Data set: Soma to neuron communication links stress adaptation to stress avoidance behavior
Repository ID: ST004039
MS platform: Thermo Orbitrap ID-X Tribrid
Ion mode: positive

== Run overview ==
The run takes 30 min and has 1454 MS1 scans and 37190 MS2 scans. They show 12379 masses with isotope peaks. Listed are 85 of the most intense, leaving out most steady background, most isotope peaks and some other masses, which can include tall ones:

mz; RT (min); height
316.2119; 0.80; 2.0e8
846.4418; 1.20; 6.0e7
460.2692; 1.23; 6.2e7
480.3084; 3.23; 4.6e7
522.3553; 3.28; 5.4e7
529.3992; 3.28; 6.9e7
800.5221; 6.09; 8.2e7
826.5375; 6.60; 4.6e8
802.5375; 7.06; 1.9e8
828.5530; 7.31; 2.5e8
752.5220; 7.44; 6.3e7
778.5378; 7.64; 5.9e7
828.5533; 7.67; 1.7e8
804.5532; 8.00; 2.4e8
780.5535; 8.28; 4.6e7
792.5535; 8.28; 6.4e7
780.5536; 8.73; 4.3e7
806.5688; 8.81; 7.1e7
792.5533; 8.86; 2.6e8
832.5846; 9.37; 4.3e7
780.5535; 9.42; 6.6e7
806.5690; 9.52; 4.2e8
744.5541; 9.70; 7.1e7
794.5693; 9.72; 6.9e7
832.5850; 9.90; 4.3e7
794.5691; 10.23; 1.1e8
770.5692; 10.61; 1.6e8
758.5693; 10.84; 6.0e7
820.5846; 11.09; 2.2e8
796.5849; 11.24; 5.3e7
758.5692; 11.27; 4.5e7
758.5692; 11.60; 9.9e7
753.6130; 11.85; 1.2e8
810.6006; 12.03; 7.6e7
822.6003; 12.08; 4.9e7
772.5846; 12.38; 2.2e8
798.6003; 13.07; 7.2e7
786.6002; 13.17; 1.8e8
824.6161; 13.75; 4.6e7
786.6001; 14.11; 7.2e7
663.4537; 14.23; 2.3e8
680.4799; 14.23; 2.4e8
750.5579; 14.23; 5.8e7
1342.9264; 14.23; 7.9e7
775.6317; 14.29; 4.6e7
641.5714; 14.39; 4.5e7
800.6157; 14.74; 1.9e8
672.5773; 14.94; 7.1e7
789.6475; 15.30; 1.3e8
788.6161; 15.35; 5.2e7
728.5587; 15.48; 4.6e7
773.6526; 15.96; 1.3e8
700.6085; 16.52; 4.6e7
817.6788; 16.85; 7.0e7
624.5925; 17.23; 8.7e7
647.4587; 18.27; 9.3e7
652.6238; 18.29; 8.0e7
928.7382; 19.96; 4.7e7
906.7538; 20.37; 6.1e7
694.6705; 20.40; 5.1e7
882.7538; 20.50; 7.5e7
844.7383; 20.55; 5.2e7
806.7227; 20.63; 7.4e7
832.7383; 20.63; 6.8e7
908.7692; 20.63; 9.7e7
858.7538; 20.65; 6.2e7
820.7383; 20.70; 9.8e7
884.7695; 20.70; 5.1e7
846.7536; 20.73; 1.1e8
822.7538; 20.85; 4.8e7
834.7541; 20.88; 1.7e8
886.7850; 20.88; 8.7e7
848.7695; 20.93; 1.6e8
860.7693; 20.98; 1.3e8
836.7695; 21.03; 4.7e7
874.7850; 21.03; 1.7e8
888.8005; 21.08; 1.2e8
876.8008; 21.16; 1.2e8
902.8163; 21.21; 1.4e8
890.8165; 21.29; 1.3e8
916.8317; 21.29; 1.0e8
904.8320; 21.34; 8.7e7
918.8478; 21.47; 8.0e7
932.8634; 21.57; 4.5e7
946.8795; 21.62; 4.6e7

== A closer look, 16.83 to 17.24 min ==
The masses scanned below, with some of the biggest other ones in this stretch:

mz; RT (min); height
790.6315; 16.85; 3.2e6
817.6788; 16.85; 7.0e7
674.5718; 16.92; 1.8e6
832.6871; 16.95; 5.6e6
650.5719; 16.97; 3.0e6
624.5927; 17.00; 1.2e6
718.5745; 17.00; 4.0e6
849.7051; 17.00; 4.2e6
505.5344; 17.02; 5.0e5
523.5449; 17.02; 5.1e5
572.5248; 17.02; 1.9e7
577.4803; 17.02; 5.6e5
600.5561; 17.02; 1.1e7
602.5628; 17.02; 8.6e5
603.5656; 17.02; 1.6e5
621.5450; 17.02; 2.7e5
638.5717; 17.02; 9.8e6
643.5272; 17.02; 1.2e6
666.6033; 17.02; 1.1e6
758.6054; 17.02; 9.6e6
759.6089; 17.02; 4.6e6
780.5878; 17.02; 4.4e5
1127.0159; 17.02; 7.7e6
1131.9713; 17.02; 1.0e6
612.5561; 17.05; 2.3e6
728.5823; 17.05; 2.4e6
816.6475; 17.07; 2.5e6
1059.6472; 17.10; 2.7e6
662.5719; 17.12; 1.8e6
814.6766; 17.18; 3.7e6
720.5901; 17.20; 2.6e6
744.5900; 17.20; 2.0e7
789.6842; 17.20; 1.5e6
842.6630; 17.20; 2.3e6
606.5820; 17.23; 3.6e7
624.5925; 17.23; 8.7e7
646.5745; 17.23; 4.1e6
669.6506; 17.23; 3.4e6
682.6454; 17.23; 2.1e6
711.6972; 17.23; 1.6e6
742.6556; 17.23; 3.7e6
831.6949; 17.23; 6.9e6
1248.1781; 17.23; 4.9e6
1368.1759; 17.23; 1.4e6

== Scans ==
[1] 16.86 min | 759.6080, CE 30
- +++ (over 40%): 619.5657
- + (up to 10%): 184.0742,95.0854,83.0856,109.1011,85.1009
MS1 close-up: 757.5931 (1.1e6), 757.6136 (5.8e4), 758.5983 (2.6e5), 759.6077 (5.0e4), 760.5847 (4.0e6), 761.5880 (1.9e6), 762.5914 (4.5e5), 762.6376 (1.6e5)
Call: Tentative composition C43H85NO7P+. What was isolated is the M+1 isotope of that ion.

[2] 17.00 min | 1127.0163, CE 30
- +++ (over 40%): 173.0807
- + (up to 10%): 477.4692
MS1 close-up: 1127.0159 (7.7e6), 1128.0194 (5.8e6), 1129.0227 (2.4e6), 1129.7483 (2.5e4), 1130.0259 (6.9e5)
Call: Tentative composition C68H136NO10+.
Peak assignments:
- 173.0807: C8H13O4+

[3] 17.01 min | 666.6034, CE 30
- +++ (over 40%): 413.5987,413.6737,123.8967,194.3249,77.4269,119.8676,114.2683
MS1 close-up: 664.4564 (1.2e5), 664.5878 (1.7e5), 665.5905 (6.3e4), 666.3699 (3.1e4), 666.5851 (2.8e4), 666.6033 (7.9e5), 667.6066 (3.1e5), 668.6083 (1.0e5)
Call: Tentative composition C41H80NO5+. This scan alone may not settle the call. Some main peaks are unassigned, so the spectrum may be mixed.

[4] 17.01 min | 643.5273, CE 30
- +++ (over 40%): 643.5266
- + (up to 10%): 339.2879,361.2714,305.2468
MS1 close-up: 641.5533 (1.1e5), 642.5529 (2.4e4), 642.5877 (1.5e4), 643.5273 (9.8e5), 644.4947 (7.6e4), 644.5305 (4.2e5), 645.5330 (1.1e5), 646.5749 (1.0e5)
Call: C39H72NaO5+; most likely C39H72O5 as [M+Na]+. No structure assigned. Likely class: Glycerolipids.
Peak assignments:
- 643.5266: C39H72NaO5+ (precursor)
- 361.2714: C21H38NaO3+
- 339.2879: C21H39O3+
- 305.2468: C20H33O2+

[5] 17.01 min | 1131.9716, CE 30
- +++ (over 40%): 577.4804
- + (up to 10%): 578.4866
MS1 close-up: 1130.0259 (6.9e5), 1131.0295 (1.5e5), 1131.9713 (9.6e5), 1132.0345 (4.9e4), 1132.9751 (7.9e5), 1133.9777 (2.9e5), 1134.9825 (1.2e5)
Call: Composition C68H132NaO10+; not identified further. This ion alone may not settle the call. Some main peaks are unassigned, so the spectrum may be mixed.

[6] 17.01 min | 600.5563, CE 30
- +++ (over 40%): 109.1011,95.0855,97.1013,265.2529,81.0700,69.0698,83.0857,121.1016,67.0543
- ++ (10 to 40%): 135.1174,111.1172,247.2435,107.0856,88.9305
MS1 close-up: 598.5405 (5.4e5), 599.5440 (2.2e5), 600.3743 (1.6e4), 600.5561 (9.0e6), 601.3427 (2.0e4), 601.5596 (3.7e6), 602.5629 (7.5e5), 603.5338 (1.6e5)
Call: C36H74NO5+; most likely C36H70O5 as [M+NH4]+. No structure assigned.
Peak assignments:
- 265.2529: C18H33O+
- 135.1174: C10H15+
- 121.1016: C9H13+
- 111.1172: C8H15+
- 109.1011: C8H13+
- 107.0856: C8H11+
- 97.1013: C7H13+
- 95.0855: C7H11+
- 83.0857: C6H11+
- 81.0700: C6H9+
- 69.0698: C5H9+
- 67.0543: C5H7+
Ranked candidates for C36H70O5 [M+NH4]+:
- 12-(12-hydroxyoctadecanoyloxy)octadecanoic acid, CCCCCCC(O)CCCCCCCCCCC(=O)OC(CCCCCC)CCCCCCCCCCC(=O)O (0.17)
- 12-(7-hydroxyoctadecanoyloxy)octadecanoic acid, CCCCCCCCCCCC(O)CCCCCC(=O)OC(CCCCCC)CCCCCCCCCCC(=O)O (0.05)
- other (0.78)

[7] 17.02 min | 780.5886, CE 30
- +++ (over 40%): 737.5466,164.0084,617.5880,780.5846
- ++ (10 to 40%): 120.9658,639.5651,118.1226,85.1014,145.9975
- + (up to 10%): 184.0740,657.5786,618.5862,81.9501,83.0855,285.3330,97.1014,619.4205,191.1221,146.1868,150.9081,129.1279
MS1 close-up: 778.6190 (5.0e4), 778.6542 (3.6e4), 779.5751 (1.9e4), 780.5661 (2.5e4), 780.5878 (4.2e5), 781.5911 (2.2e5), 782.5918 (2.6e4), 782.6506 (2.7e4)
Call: Composition C43H84NNaO7P+; not identified further. This ion alone may not settle the call.

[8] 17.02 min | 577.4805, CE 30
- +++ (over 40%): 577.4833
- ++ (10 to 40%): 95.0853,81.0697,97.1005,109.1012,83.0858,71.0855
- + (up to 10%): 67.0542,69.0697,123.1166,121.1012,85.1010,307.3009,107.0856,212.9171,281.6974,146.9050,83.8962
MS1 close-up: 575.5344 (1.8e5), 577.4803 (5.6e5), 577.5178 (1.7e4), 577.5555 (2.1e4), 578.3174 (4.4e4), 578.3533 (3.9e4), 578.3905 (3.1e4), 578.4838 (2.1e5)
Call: By mass alone: 123.1166 C9H15+, 121.1012 C9H13+, 109.1012 C8H13+, 107.0856 C8H11+, 97.1005 C7H13+, 95.0853 C7H11+, 85.1010 C6H13+, 83.0858 C6H11+, 81.0697 C6H9+, 71.0855 C5H11+, 69.0697 C5H9+, 67.0542 C5H7+. Tentative formulas, best first: C34H66NaO5+, score 0.36.

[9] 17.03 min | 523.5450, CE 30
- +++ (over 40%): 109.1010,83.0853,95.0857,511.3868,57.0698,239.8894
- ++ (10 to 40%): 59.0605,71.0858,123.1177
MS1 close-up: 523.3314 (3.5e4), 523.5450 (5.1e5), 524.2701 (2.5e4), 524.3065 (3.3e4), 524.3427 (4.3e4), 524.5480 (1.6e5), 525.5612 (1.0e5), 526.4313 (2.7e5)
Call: Tentative composition C35H71O2+. This scan alone may not settle the call.
Peak assignments:
- 109.1010: C8H13+
- 95.0857: C7H11+
- 83.0853: C6H11+
- 71.0858: C5H11+
- 57.0698: C4H9+

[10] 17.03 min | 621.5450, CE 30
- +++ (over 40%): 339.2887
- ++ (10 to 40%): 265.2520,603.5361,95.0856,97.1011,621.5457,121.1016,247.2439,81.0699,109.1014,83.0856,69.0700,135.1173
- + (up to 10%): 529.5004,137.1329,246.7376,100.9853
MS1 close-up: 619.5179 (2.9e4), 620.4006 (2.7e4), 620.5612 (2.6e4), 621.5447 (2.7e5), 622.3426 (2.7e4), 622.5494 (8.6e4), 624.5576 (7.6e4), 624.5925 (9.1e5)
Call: Comes out with scan 4, and together they fit one molecule, C39H72O5, as [M+Na]+ there and [M+H]+ here. The ion is then C39H73O5+.
Peak assignments:
- 621.5457: C39H73O5+ (precursor)
- 339.2887: C21H39O3+
- 265.2520: C18H33O+
- 137.1329: C10H17+
- 135.1173: C10H15+
- 121.1016: C9H13+
- 109.1014: C8H13+
- 97.1011: C7H13+
- 95.0856: C7H11+
- 83.0856: C6H11+
- 81.0699: C6H9+
- 69.0700: C5H9+

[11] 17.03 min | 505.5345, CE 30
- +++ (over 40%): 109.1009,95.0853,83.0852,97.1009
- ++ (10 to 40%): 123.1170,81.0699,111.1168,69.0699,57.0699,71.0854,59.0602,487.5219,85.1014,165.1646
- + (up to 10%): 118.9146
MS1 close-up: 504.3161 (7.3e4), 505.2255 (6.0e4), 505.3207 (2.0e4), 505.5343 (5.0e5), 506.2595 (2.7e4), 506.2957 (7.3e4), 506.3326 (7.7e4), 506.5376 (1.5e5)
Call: Tentative composition C35H69O+.
Peak assignments:
- 487.5219: C35H67+ (H2O lost)
- 123.1170: C9H15+
- 111.1168: C8H15+
- 109.1009: C8H13+
- 97.1009: C7H13+
- 95.0853: C7H11+
- 85.1014: C6H13+
- 83.0852: C6H11+
- 81.0699: C6H9+
- 71.0854: C5H11+
- 69.0699: C5H9+
- 57.0699: C4H9+
Ranked candidates for C35H68O [M+H]+:
- pentatriaconta-9,26-dien-18-ol, CCCCCCCCC=CCCCCCCCC(O)CCCCCCCC=CCCCCCCCC (0.07)
- pentatriacont-26-en-2-one, CCCCCCCCC=CCCCCCCCCCCCCCCCCCCCCCCCC(C)=O (0.04)
- other (0.89)

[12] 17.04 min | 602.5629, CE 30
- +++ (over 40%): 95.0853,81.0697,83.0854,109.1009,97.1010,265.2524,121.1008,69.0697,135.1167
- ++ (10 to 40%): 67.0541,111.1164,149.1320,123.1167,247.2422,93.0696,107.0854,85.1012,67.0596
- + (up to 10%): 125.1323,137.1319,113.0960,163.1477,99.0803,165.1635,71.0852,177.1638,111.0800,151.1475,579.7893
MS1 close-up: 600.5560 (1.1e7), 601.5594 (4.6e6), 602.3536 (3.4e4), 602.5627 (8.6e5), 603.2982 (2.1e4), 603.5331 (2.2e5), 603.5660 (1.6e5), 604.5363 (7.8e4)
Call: Tentative composition C36H74NO5+. What was isolated is the M+2 isotope of that ion.

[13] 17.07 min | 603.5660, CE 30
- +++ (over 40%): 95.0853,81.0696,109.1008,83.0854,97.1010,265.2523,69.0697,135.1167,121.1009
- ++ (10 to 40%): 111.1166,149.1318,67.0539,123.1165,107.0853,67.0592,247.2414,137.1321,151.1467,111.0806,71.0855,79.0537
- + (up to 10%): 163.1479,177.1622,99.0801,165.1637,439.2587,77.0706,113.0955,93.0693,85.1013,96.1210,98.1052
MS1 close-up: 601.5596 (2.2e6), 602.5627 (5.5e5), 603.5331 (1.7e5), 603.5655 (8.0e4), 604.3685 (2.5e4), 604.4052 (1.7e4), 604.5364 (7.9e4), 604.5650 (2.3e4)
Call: By mass alone: 165.1637 C12H21+, 163.1479 C12H19+, 149.1318 C11H17+, 137.1321 C10H17+, 135.1167 C10H15+, 123.1165 C9H15+, 121.1009 C9H13+, 113.0955 C7H13O+, 111.1166 C8H15+, 111.0806 C7H11O+, 109.1008 C8H13+, 107.0853 C8H11+, 99.0801 C6H11O+, 97.1010 C7H13+, 95.0853 C7H11+, 93.0693 C7H9+, 85.1013 C6H13+, 83.0854 C6H11+, 81.0696 C6H9+, 79.0537 C6H7+, 77.0706 C2H9N2O+, 71.0855 C5H11+, 69.0697 C5H9+, 67.0539 C5H7+. Tentative formulas, best first: C35H75N2O5+, score 0.47. The spectrum may be mixed.

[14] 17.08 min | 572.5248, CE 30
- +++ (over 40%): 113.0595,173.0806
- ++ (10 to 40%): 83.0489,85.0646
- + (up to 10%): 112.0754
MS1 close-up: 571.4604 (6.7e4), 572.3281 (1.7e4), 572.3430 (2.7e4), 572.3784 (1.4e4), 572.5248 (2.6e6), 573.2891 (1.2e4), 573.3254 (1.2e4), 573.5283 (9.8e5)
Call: Tentative composition C34H70NO5+.
Peak assignments:
- 173.0806: C8H13O4+
- 113.0595: C6H9O2+
- 85.0646: C5H9O+
- 83.0489: C5H7O+

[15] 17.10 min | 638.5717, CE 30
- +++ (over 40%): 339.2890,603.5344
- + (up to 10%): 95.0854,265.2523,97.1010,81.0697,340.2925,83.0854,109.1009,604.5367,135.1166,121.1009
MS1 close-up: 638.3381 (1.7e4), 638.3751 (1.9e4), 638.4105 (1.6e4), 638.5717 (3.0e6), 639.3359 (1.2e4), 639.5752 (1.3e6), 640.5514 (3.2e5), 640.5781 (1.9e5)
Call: Elutes with scan 4, and the two masses fit one molecule, C39H72O5, as [M+Na]+ there and [M+NH4]+ here. Fragments are those of a diacylglycerol. Mass fits DG 18:1_18:1, C39H72O5, as [M+NH4]+.
Peak assignments:
- 603.5344: C39H71O4+ (H2O + NH3 lost)
- 339.2890: C21H39O3+
- 265.2523: C18H33O+
- 135.1166: C10H15+
- 121.1009: C9H13+
- 109.1009: C8H13+
- 97.1010: C7H13+
- 95.0854: C7H11+
- 83.0854: C6H11+
- 81.0697: C6H9+

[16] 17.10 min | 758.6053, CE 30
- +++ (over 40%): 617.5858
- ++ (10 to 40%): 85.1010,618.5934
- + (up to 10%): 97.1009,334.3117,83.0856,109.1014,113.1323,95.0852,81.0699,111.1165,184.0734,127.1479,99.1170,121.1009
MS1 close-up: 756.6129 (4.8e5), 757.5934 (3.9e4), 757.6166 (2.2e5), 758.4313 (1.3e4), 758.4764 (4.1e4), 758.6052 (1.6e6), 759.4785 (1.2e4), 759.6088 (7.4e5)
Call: C43H85NO7P+; most likely C43H84NO7P as [M+H]+. No structure assigned. Likely class: Glycerophospholipids.
Peak assignments:
- 618.5934: C37H81NO3P+
- 617.5858: C41H77O3+
- 184.0734: C5H15NO4P+
- 127.1479: C9H19+
- 121.1009: C9H13+
- 113.1323: C8H17+
- 111.1165: C8H15+
- 109.1014: C8H13+
- 99.1170: C7H15+
- 97.1009: C7H13+
- 95.0852: C7H11+
- 85.1010: C6H13+
- 83.0856: C6H11+
- 81.0699: C6H9+

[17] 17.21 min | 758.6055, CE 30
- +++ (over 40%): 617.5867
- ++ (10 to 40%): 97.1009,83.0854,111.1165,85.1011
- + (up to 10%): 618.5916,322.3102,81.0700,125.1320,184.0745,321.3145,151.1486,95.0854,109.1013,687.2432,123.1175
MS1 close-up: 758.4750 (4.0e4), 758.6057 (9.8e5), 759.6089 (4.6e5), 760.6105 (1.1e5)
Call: Composition C43H85NO7P+; not identified further. Likely class: Glycerophospholipids.
Peak assignments:
- 617.5867: C41H77O3+
- 322.3102: C21H40NO+
- 321.3145: C22H41O+
- 151.1486: C11H19+
- 125.1320: C9H17+
- 123.1175: C9H15+
- 111.1165: C8H15+
- 109.1013: C8H13+
- 97.1009: C7H13+
- 95.0854: C7H11+
- 85.1011: C6H13+
- 83.0854: C6H11+
- 81.0700: C6H9+

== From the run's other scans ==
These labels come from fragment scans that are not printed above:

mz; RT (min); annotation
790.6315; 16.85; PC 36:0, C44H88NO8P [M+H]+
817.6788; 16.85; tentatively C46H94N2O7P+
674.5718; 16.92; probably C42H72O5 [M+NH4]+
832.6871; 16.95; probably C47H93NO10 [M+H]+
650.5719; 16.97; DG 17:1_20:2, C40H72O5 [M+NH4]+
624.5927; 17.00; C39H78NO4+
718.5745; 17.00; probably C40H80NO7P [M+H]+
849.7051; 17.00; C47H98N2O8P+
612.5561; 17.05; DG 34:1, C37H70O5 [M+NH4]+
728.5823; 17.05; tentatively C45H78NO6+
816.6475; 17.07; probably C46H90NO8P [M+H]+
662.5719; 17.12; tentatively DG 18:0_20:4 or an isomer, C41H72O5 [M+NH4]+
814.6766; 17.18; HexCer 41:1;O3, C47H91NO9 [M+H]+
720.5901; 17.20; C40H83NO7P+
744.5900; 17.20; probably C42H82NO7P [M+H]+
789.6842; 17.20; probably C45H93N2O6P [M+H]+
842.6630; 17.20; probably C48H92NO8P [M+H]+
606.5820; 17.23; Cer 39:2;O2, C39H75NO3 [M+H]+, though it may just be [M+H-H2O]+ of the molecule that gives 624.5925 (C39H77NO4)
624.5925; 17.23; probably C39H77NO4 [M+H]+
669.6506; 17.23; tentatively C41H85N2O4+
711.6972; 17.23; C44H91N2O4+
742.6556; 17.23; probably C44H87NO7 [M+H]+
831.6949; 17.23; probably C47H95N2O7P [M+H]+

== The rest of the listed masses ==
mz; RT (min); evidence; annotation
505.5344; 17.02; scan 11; tentatively C35H69O+
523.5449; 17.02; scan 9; tentatively C35H71O2+
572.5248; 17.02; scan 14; tentatively C34H70NO5+
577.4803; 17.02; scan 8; unassigned
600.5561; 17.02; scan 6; probably C36H70O5 [M+NH4]+
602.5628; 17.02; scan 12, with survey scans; probably an isotope peak of 600.5561
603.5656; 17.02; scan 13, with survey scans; probably an isotope peak of 600.5561
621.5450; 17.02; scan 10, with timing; probably [M+H]+ of the molecule that gives 638.5717 (DG 18:1_18:1)
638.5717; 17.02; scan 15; DG 18:1_18:1, C39H72O5 [M+NH4]+
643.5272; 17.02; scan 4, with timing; probably [M+Na]+ of the molecule that gives 638.5717 (DG 18:1_18:1)
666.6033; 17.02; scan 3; tentatively C41H80NO5+ (the spectrum may be mixed)
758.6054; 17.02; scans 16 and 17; probably C43H84NO7P [M+H]+
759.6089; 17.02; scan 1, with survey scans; probably an isotope peak of 758.6054
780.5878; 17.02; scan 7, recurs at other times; probably C43H84NNaO7P+ (perhaps background, or a peak's tail)
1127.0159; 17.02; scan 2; tentatively C68H136NO10+
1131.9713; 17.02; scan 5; probably C68H132NaO10+ (the spectrum may be mixed)
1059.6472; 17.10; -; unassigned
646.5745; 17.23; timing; probably [M+Na]+ of the molecule that gives 624.5925 (C39H77NO4)
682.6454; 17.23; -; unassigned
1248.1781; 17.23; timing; probably [2M+H]+ of the molecule that gives 624.5925 (C39H77NO4)
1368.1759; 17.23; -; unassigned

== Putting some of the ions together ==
- At 17.02 min, 3 masses probably come from one molecule, DG 18:1_18:1 (C39H72O5): 638.5717 [M+NH4]+, 621.5450 [M+H]+ and 643.5272 [M+Na]+.
- At 17.23 min, 3 masses probably come from one molecule, C39H77NO4: 624.5925 [M+H]+, 646.5745 [M+Na]+ and 1248.1781 [2M+H]+.